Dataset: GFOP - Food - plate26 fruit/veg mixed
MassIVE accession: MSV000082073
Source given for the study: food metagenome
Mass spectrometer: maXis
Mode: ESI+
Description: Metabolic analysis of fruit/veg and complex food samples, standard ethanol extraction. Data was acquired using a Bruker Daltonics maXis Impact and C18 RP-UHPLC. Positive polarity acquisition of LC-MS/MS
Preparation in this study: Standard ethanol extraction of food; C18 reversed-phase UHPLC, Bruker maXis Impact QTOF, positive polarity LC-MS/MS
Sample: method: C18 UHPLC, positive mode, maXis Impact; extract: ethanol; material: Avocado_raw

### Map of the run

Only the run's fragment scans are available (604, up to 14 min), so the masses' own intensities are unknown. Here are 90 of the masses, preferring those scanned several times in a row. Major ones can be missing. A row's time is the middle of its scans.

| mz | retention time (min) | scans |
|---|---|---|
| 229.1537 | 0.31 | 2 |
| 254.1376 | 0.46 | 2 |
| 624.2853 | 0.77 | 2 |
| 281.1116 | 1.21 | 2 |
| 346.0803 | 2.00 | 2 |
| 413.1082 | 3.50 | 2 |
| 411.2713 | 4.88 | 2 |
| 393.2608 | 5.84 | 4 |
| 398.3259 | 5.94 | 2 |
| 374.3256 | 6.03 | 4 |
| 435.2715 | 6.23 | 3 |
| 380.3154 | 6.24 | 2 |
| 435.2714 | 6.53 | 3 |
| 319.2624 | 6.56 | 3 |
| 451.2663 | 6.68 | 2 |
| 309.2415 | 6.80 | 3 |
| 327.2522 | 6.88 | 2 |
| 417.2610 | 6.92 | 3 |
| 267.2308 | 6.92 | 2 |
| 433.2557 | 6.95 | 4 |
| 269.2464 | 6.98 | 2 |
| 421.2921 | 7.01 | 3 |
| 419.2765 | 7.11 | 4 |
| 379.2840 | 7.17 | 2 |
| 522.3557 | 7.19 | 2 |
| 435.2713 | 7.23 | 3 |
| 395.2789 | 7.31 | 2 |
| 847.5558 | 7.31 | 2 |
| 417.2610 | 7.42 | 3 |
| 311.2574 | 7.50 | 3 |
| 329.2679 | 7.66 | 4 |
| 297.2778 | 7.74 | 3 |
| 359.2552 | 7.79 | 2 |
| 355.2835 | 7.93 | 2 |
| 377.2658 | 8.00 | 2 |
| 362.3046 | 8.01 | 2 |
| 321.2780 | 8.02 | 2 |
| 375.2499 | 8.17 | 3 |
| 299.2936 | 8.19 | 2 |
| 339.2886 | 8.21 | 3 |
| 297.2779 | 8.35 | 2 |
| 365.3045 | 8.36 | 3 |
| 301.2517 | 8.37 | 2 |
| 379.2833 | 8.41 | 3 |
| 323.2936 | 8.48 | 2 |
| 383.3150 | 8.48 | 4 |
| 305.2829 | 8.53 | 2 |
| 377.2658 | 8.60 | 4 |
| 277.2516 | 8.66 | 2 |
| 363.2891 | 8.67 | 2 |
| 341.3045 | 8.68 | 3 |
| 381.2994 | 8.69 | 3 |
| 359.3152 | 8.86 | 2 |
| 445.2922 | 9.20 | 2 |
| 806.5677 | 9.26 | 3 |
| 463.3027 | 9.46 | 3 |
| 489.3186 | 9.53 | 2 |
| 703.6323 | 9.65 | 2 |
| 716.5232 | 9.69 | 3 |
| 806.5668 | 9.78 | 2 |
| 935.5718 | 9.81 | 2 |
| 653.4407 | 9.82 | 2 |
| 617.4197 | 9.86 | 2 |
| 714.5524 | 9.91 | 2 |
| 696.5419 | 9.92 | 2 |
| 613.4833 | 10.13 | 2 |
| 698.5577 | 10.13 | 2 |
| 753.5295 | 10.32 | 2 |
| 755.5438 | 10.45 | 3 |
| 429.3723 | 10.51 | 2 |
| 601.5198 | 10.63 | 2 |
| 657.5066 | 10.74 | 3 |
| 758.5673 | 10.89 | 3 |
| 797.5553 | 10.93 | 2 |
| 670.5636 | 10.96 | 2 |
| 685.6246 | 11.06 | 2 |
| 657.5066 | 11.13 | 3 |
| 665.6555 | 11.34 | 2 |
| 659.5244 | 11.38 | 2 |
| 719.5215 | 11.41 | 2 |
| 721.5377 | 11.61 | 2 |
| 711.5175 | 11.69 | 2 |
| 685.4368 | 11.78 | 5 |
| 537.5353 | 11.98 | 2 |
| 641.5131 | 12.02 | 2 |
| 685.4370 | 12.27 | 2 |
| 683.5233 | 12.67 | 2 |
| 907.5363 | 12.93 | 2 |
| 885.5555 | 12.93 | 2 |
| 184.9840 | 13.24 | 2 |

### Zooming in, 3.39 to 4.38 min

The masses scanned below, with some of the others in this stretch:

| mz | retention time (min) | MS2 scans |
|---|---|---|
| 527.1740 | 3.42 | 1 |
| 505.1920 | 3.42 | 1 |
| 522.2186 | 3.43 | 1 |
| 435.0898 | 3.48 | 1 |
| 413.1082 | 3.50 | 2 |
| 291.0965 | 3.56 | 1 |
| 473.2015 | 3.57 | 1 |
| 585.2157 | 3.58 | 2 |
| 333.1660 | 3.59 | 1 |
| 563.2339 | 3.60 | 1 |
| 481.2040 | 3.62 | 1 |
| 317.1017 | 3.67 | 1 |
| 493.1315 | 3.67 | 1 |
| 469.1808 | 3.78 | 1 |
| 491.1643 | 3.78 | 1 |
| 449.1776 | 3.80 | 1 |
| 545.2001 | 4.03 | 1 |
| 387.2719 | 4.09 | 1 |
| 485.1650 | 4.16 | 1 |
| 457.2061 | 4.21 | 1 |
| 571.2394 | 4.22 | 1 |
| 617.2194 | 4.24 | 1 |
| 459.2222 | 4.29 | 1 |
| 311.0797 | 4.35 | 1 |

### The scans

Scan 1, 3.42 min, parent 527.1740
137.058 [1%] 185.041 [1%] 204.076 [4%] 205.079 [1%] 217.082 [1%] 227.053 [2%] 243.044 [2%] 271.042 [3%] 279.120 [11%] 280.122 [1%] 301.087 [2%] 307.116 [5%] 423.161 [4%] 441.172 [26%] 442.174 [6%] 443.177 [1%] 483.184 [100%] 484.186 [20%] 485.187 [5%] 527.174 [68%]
Likely formula C22H32O13 ([M+Na]+, ion C22H32NaO13+).
Peak assignments:
- 527.174 precursor
- 483.184 C21H32NaO11+ (loss of CO2)
- 307.116 C16H19O6+

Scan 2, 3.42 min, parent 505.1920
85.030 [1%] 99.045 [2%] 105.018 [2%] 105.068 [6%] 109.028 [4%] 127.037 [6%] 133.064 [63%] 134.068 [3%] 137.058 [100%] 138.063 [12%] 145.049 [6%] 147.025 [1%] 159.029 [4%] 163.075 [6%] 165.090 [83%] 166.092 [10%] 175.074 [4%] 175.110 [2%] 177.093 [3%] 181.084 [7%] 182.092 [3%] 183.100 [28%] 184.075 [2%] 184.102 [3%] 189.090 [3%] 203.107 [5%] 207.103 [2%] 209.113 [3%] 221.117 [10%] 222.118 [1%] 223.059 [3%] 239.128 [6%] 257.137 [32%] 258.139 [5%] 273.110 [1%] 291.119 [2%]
Elutes with scan 1, and the two masses fit one molecule, C22H32O13, as [M+Na]+ there and [M+H]+ here. The ion is then C22H33O13+.
Peak assignments:
- 257.137 C13H21O5+
- 239.128 C13H19O4+
- 221.117 C13H17O3+
- 203.107 C13H15O2+
- 183.100 C10H15O3+
- 181.084 C10H13O3+
- 165.090 C10H13O2+
- 163.075 C10H11O2+
- 145.049 C6H9O4+
- 137.058 C8H9O2+
- 133.064 C9H9O+
- 105.068 C8H9+

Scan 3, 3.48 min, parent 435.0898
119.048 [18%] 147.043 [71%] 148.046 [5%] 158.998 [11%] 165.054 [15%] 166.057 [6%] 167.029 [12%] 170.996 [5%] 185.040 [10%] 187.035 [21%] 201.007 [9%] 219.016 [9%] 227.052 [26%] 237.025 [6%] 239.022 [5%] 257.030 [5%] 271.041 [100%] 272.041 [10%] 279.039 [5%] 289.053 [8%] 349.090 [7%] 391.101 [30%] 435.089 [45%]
Likely formula C18H20O11 ([M+Na]+, ion C18H20NaO11+).
Peak assignments:
- 435.089 precursor
- 271.041 C9H12NaO8+ (loss of C9H8O3)
- 227.052 C8H12NaO6+
- 187.035 C9H8NaO3+
- 185.040 C6H10NaO5+
- 165.054 C9H9O3+
- 147.043 C9H7O2+
- 119.048 C8H7O+

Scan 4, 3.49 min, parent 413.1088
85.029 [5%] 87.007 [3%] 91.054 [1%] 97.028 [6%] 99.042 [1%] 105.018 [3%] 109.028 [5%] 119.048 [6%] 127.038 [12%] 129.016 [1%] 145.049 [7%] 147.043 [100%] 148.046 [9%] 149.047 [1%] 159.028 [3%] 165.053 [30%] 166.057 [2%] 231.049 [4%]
Comes out with scan 3, and the two masses fit one molecule, C18H20O11, as [M+Na]+ there and [M+H]+ here. The ion is then C18H21O11+.
Peak assignments:
- 165.053 C9H9O3+
- 147.043 C9H7O2+
- 145.049 C6H9O4+
- 127.038 C6H7O3+
- 119.048 C8H7O+
- 109.028 C6H5O2+
- 97.028 C5H5O2+
- 85.029 C4H5O2+
Ranked candidates for C18H20O11 [M+H]+:
- O=C(O)CC(=O)OCC1OC(OC(=O)C=Cc2ccc(O)cc2)C(O)C(O)C1O (in silico) 12%
- O=C(O)C=Cc1ccc(OC2OC(COC(=O)CC(=O)O)C(O)C(O)C2O)cc1 (in silico) 5%
- other 83%

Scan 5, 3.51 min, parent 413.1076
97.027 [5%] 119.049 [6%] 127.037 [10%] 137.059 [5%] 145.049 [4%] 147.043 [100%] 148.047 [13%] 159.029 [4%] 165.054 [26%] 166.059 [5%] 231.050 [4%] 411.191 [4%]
Comes out with scan 3, and together they fit one molecule, C18H20O11, as [M+Na]+ there and [M+H]+ here. So this ion is probably C18H21O11+.
Peak assignments:
- 231.050 C9H11O7+ (loss of C9H10O4)
- 165.054 C9H9O3+
- 147.043 C9H7O2+
- 145.049 C6H9O4+
- 137.059 C8H9O2+
- 127.037 C6H7O3+
- 119.049 C8H7O+
Ranked candidates for C18H20O11 [M+H]+:
- O=C(O)CC(=O)OCC1OC(OC(=O)C=Cc2ccc(O)cc2)C(O)C(O)C1O (in silico) 12%
- O=C(O)C=Cc1ccc(OC2OC(COC(=O)CC(=O)O)C(O)C(O)C2O)cc1 (in silico) 5%
- other 83%

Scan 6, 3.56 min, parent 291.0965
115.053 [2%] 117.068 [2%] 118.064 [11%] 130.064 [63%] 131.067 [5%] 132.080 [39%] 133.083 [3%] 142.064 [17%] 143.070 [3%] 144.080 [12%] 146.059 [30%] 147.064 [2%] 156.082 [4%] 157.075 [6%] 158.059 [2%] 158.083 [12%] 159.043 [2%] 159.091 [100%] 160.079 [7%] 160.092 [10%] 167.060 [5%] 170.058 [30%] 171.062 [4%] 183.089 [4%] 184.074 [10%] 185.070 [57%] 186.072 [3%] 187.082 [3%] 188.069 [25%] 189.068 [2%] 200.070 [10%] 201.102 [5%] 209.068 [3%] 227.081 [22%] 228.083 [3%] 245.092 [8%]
[M+H]+ of C14H14N2O5; best candidate, uncertain: Malonyltryptophan, O=C(O)CC(=O)NC(Cc1c[nH]c2ccccc12)C(=O)O.
Peak assignments:
- 245.092 C13H13N2O3+ (loss of CH2O2)
- 227.081 C13H11N2O2+ (loss of CH2O2 + H2O)
- 201.102 C12H13N2O+ (loss of C2H2O4)
- 200.070 C12H10NO2+ (loss of C2H5NO3)
- 188.069 C11H10NO2+ (loss of C3H5NO3)
- 185.070 C11H9N2O+ (loss of C3H6O4)
- 170.058 C11H8NO+ (loss of C3H7NO4)
- 167.060 C11H7N2+ (loss of C3H8O5)
- 159.091 C10H11N2+ (loss of C4H4O5)
- 158.083 C10H10N2+•
- 157.075 C10H9N2+ (loss of C4H6O5)
- 146.059 C9H8NO+ (loss of C5H7NO4)
- 144.080 C10H10N+ (loss of C4H5NO5)
- 142.064 C10H8N+ (loss of C4H7NO5)
- 132.080 C9H10N+ (loss of C5H5NO5)
- 130.064 C9H8N+ (loss of C5H7NO5)
- 118.064 C8H8N+ (loss of C6H7NO5)
Ranked candidates for C14H14N2O5 [M+H]+:
- Malonyltryptophan, O=C(O)CC(=O)NC(Cc1c[nH]c2ccccc12)C(=O)O 66%
- other 34%

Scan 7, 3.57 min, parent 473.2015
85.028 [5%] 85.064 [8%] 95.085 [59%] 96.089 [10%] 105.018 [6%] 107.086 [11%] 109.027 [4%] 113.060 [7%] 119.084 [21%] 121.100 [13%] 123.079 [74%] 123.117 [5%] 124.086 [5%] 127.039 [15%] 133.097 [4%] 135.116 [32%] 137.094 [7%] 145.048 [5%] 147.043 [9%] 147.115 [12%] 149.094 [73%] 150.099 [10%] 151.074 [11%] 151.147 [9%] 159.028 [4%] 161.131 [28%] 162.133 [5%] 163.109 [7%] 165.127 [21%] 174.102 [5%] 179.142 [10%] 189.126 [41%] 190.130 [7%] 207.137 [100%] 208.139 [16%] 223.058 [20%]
Composition C22H33O11+; not identified further.
Peak assignments:
- 223.058 C11H11O5+
- 207.137 C13H19O2+
- 189.126 C13H17O+
- 179.142 C12H19O+
- 165.127 C11H17O+
- 161.131 C12H17+
- 159.028 C6H7O5+
- 151.147 C11H19+
- 151.074 C9H11O2+
- 149.094 C10H13O+
- 147.115 C11H15+
- 147.043 C9H7O2+
- 145.048 C6H9O4+
- 135.116 C10H15+
- 127.039 C6H7O3+
- 123.117 C9H15+
- 123.079 C8H11O+
- 121.100 C9H13+
- 119.084 C9H11+
- 113.060 C6H9O2+
- 107.086 C8H11+
- 105.018 C3H5O4+
- 95.085 C7H11+
- 85.064 C5H9O+
- 85.028 C4H5O2+

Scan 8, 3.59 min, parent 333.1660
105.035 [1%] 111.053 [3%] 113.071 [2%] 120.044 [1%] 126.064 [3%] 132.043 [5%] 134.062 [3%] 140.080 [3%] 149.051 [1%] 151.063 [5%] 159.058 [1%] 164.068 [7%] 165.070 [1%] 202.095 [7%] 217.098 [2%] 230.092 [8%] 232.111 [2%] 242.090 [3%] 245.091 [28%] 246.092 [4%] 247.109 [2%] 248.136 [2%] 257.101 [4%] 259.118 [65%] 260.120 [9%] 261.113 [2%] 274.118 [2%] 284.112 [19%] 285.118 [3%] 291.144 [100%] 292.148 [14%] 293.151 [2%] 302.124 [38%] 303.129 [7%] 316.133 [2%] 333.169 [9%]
Likely formula C15H20N6O3 ([M+H]+, ion C15H21N6O3+).
Peak assignments:
- 333.169 precursor
- 302.124 C14H16N5O3+ (loss of CH5N)
- 291.144 C14H19N4O3+ (loss of CH2N2)
- 284.112 C14H14N5O2+
- 259.118 C13H15N4O2+ (loss of C2H6N2O)
- 245.091 C13H13N2O3+ (loss of C2H8N4)
- 202.095 C11H12N3O+ (loss of C4H9N3O2)
- 132.043 C8H6NO+

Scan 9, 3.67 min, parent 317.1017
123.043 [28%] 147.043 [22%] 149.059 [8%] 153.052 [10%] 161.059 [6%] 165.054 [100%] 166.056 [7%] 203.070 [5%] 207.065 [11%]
Likely formula C17H16O6 ([M+H]+, ion C17H17O6+).
Peak assignments:
- 207.065 C11H11O4+ (loss of C6H6O2)
- 203.070 C12H11O3+ (loss of C5H6O3)
- 165.054 C9H9O3+ (loss of C8H8O3)
- 161.059 C10H9O2+ (loss of C7H8O4)
- 149.059 C9H9O2+ (loss of C8H8O4)
- 147.043 C9H7O2+ (loss of C8H10O4)
- 123.043 C7H7O2+ (loss of C10H10O4)

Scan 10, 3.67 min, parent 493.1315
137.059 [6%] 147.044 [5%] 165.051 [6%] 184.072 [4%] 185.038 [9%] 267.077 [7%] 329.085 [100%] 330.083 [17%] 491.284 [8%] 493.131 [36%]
Likely formula C21H26O12 ([M+Na]+, ion C21H26NaO12+).
Peak assignments:
- 493.131 precursor
- 165.051 C7H10NaO3+
- 147.044 C9H7O2+
- 137.059 C8H9O2+
Ranked candidates for C21H26O12 [M+Na]+:
- CC(O)(CC(=O)O)CC(=O)OCC1OC(OC(=O)C=Cc2ccc(O)cc2)C(O)C(O)C1O (in silico) 7%
- CC(O)(CC(=O)O)CC(=O)OCC1OC(Oc2ccc(C=CC(=O)O)cc2)C(O)C(O)C1O (in silico) 4%
- other 89%

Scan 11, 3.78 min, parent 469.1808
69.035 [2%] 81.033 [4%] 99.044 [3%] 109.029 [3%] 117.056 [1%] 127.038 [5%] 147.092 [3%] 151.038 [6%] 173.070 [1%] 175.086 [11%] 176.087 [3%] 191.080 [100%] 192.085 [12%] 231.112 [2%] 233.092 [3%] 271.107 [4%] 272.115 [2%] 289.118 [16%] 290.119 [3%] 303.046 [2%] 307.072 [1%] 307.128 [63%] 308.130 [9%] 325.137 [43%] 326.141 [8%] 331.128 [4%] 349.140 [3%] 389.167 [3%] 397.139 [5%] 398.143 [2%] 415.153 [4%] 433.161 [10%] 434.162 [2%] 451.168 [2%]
Best ion formula, uncertain: C21H29N2O10+.
Peak assignments:
- 433.161 C21H25N2O8+ (loss of 2 H2O)
- 397.139 C21H21N2O6+
- 331.128 C17H19N2O5+ (loss of C4H10O5)
- 325.137 C15H21N2O6+ (loss of C6H8O4)
- 307.128 C15H19N2O5+ (loss of C6H10O5)
- 289.118 C15H17N2O4+ (loss of C6H12O6)
- 191.080 C10H11N2O2+
- 175.086 C10H11N2O+
- 151.038 C8H7O3+
- 127.038 C6H7O3+

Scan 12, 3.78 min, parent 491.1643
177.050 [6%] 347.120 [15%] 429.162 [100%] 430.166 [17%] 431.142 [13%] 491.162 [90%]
Best ion formula, uncertain: C21H28N2NaO10+. Another ion of the same compound would help confirm this.
Peak assignments:
- 491.162 precursor
- 429.162 C20H26N2NaO7+ (loss of CH2O3)

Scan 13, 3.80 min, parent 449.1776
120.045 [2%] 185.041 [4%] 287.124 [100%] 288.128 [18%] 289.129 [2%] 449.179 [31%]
Likely formula C21H30O9 ([M+Na]+, ion C21H30NaO9+).
Peak assignments:
- 449.179 precursor
- 287.124 C15H20NaO4+ (loss of C6H10O5)

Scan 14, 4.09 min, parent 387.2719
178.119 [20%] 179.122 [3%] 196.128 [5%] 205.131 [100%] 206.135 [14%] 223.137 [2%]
Composition C20H36N4NaO2+; not identified further.
Peak assignments:
- 205.131 C10H18N2NaO+ (loss of C10H18N2O)
- 178.119 C9H17NNaO+

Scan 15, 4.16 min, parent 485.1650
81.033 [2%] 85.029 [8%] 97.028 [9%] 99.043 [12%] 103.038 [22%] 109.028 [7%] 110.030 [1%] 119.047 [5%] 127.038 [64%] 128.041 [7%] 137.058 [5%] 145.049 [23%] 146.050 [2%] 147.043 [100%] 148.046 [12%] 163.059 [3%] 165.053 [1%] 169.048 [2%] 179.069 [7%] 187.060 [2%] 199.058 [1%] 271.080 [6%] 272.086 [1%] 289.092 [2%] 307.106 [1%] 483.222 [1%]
Likely formula C22H28O12 ([M+H]+, ion C22H29O12+).
Peak assignments:
- 271.080 C12H15O7+
- 179.069 C10H11O3+
- 147.043 C9H7O2+
- 145.049 C6H9O4+
- 137.058 C8H9O2+
- 127.038 C6H7O3+
- 109.028 C6H5O2+
- 103.038 C4H7O3+
- 99.043 C5H7O2+
- 97.028 C5H5O2+
- 85.029 C4H5O2+

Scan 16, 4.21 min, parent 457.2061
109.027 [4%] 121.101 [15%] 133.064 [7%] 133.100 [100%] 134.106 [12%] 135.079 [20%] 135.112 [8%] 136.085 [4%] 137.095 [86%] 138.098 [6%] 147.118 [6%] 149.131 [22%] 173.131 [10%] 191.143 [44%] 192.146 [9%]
Composition C22H33O10+; not identified further.
Peak assignments:
- 191.143 C13H19O+
- 173.131 C13H17+
- 149.131 C11H17+
- 137.095 C9H13O+
- 135.079 C9H11O+
- 133.100 C10H13+
- 133.064 C9H9O+
- 121.101 C9H13+
- 109.027 C6H5O2+

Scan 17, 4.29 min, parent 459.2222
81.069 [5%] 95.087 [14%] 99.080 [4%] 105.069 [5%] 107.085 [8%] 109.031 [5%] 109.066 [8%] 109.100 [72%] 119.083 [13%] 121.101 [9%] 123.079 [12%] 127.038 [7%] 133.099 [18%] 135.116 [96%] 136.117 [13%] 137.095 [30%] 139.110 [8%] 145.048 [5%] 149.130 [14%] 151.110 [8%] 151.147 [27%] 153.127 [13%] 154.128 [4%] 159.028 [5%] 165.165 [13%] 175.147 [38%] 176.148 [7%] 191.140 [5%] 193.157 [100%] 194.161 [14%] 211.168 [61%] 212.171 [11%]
[M+H]+ of C22H34O10; a weak lead is CC1=CC(=O)CC(C)(C)C1CCC(C)OC1OC(COC(=O)CC(=O)O)C(O)C(O)C1O or something close to it.
Peak assignments:
- 211.168 C13H23O2+
- 193.157 C13H21O+
- 175.147 C13H19+
- 159.028 C6H7O5+
- 153.127 C10H17O+
- 151.147 C11H19+
- 151.110 C10H15O+
- 145.048 C6H9O4+
- 137.095 C9H13O+
- 135.116 C10H15+
- 127.038 C6H7O3+
- 123.079 C8H11O+
- 121.101 C9H13+
- 109.100 C8H13+
- 107.085 C8H11+
- 105.069 C8H9+
- 99.080 C6H11O+
- 81.069 C6H9+

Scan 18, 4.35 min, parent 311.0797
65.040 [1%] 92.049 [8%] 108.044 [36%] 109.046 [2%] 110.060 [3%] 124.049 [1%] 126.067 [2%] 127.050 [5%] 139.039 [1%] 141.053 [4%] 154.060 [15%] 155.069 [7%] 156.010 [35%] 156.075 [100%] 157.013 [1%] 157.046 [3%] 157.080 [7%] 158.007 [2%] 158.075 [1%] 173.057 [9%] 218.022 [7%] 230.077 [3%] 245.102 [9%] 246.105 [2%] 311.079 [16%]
Likely Sulfadimethoxine, COc1cc(NS(=O)(=O)c2ccc(N)cc2)nc(OC)n1 (C12H14N4O4S, [M+H]+). Class: Benzene and substituted derivatives.
Peak assignments:
- 311.079 precursor
- 245.102 C12H13N4O2+ (loss of H2O2S)
- 218.022 C6H8N3O4S+ (*S(=O)(=O)Nc1cc(OC)nc(OC)n1)
- 156.075 C6H10N3O2+ (*Nc1cc(OC)nc(OC)n1)
- 156.010 C6H6NO2S+ (*S(=O)(=O)c1ccc(N)cc1)
- 155.069 C8H11O3+ (loss of C4H4N4OS)
- 154.060 C6H8N3O2+ (*Nc1cc(OC)nc(OC)n1)
- 127.050 C5H7N2O2+ (loss of C7H8N2O2S)
- 108.044 C6H6NO+
- 92.049 C6H6N+ (*c1ccc(N)cc1)
Ranked candidates for C12H14N4O4S [M+H]+:
- Sulfadimethoxine, COc1cc(NS(=O)(=O)c2ccc(N)cc2)nc(OC)n1 79%
- sulphamoprine, COc1cc(OC)nc(NS(=O)(=O)c2ccc(N)cc2)n1 9%
- Sulfadoxine, COc1ncnc(NS(=O)(=O)c2ccc(N)cc2)c1OC 5%
- other 7%

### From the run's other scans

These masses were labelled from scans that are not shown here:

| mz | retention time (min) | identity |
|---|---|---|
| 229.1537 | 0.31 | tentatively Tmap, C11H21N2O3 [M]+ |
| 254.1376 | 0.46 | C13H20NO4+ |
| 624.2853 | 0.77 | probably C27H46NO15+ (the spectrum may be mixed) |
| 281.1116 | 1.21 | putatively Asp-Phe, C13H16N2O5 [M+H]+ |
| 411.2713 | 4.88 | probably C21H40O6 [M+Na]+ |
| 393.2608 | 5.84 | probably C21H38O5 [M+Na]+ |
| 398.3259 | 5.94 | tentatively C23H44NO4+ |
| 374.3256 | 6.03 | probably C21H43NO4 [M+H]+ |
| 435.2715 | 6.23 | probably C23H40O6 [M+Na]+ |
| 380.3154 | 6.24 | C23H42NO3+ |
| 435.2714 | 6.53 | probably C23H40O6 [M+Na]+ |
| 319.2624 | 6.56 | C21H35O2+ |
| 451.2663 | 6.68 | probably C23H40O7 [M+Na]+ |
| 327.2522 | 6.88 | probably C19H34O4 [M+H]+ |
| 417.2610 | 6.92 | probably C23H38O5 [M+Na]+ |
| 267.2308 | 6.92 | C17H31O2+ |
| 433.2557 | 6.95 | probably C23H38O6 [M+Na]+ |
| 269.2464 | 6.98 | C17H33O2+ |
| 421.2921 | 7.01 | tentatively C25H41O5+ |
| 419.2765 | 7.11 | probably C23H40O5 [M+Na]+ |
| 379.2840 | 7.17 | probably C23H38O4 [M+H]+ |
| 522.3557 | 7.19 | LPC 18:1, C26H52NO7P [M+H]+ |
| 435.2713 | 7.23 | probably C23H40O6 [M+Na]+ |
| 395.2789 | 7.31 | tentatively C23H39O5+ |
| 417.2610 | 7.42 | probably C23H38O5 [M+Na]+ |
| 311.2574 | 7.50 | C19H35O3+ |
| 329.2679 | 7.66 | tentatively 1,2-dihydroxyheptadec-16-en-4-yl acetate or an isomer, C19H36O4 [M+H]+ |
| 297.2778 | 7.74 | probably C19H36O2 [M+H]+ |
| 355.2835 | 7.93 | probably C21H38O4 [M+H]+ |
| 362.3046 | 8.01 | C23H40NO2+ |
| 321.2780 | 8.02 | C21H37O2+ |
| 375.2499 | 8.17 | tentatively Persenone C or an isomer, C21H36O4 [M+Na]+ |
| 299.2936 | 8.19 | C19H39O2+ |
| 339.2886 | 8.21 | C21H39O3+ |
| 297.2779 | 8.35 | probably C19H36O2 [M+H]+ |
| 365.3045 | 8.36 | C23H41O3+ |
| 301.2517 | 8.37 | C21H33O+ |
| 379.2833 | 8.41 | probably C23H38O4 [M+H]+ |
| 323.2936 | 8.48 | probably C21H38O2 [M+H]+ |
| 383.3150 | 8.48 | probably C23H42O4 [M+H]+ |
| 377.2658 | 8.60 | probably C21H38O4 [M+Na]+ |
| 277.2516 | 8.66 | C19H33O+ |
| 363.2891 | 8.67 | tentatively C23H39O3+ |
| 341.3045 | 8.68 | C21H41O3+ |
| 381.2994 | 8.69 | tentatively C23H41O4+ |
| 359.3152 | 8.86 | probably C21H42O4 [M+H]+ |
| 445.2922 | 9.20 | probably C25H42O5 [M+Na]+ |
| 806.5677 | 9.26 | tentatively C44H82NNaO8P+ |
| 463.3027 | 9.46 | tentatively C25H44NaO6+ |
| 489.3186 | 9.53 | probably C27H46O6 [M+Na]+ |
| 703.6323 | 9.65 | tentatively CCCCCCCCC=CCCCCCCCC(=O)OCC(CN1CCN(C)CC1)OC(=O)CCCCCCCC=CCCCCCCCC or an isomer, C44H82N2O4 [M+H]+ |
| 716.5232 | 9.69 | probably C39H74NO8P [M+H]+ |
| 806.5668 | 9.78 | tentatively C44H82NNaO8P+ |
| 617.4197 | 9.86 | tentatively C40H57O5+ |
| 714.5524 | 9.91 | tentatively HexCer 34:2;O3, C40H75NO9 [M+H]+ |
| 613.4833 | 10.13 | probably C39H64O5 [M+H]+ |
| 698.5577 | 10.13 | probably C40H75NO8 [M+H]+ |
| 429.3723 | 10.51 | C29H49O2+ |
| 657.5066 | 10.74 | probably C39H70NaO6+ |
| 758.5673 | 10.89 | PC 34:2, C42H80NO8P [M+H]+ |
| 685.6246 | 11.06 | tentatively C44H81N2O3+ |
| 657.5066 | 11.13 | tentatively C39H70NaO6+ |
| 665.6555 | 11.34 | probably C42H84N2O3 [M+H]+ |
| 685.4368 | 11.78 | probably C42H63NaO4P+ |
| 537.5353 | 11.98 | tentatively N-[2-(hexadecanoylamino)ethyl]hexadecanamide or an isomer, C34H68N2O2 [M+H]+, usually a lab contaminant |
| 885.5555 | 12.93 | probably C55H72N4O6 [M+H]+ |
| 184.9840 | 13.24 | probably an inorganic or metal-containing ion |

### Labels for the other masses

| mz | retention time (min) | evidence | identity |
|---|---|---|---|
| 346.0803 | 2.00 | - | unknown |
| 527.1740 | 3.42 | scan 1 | probably C22H32O13 [M+Na]+ |
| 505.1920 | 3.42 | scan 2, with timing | probably [M+H]+ of the molecule that gives 527.1740 (C22H32O13) |
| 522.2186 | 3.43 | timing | probably [M+NH4]+ of the molecule that gives 527.1740 (C22H32O13) |
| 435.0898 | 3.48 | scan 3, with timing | probably [M+Na]+ of the molecule that gives 413.1082 (C18H20O11) |
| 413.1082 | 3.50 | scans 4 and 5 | probably C18H20O11 [M+H]+ |
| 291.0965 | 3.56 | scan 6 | tentatively Malonyltryptophan, C14H14N2O5 [M+H]+ |
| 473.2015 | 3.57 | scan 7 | C22H33O11+ |
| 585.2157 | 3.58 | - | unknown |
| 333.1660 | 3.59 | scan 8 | probably C15H20N6O3 [M+H]+ |
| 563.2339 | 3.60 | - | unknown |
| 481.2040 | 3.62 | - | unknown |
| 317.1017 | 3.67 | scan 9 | probably C17H16O6 [M+H]+ |
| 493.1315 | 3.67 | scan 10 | probably C21H26O12 [M+Na]+ |
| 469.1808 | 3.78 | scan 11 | tentatively C21H29N2O10+ |
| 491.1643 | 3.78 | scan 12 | tentatively C21H28N2NaO10+ |
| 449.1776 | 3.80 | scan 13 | probably C21H30O9 [M+Na]+ |
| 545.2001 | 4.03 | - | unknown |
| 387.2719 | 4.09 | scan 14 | C20H36N4NaO2+ |
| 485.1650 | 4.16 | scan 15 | probably C22H28O12 [M+H]+ |
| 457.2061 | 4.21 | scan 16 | C22H33O10+ |
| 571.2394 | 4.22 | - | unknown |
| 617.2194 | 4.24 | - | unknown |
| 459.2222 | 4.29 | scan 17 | tentatively CC1=CC(=O)CC(C)(C)C1CCC(C)OC1OC(COC(=O)CC(=O)O)C(O)C(O)C1O or an isomer, C22H34O10 [M+H]+ |
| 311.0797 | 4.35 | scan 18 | likely Sulfadimethoxine, C12H14N4O4S [M+H]+, often an added standard |
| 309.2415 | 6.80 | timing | probably [M+H-H2O]+ of the molecule that gives 327.2522 (C19H34O4) |
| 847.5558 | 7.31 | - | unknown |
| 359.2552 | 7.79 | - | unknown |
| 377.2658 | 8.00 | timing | probably [M+Na]+ of the molecule that gives 355.2835 (C21H38O4) |
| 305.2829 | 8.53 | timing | probably [M+H-H2O]+ of the molecule that gives 323.2936 (C21H38O2) |
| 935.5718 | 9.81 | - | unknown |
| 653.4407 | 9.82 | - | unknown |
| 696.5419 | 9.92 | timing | probably [M+H-H2O]+ of the molecule that gives 714.5524 (tentatively HexCer 34:2;O3) |
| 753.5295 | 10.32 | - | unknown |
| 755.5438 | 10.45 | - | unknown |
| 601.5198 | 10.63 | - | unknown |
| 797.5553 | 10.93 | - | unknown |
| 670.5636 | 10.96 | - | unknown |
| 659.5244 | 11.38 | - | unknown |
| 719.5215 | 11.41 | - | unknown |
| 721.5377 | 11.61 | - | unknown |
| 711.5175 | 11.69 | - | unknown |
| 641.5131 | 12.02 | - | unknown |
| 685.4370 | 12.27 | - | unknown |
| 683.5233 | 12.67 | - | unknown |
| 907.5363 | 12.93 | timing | probably [M+Na]+ of the molecule that gives 885.5555 (C55H72N4O6) |

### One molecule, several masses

- At 3.42 min, 3 masses probably come from one molecule, C22H32O13: 527.1740 [M+Na]+, 505.1920 [M+H]+ and 522.2186 [M+NH4]+.
- At 3.50 min, 2 masses probably come from one molecule, C18H20O11: 413.1082 [M+H]+ and 435.0898 [M+Na]+.
- At 6.88 min, 2 masses probably come from one molecule, C19H34O4: 327.2522 [M+H]+ and 309.2415 [M+H-H2O]+.
- At 7.93 min, 2 masses probably come from one molecule, C21H38O4: 355.2835 [M+H]+ and 377.2658 [M+Na]+.
- At 8.48 min, 2 masses probably come from one molecule, C21H38O2: 323.2936 [M+H]+ and 305.2829 [M+H-H2O]+.
- At 9.91 min, 2 masses probably come from one molecule, tentatively HexCer 34:2;O3 (C40H75NO9): 714.5524 [M+H]+ and 696.5419 [M+H-H2O]+.
- At 12.93 min, 2 masses probably come from one molecule, C55H72N4O6: 885.5555 [M+H]+ and 907.5363 [M+Na]+.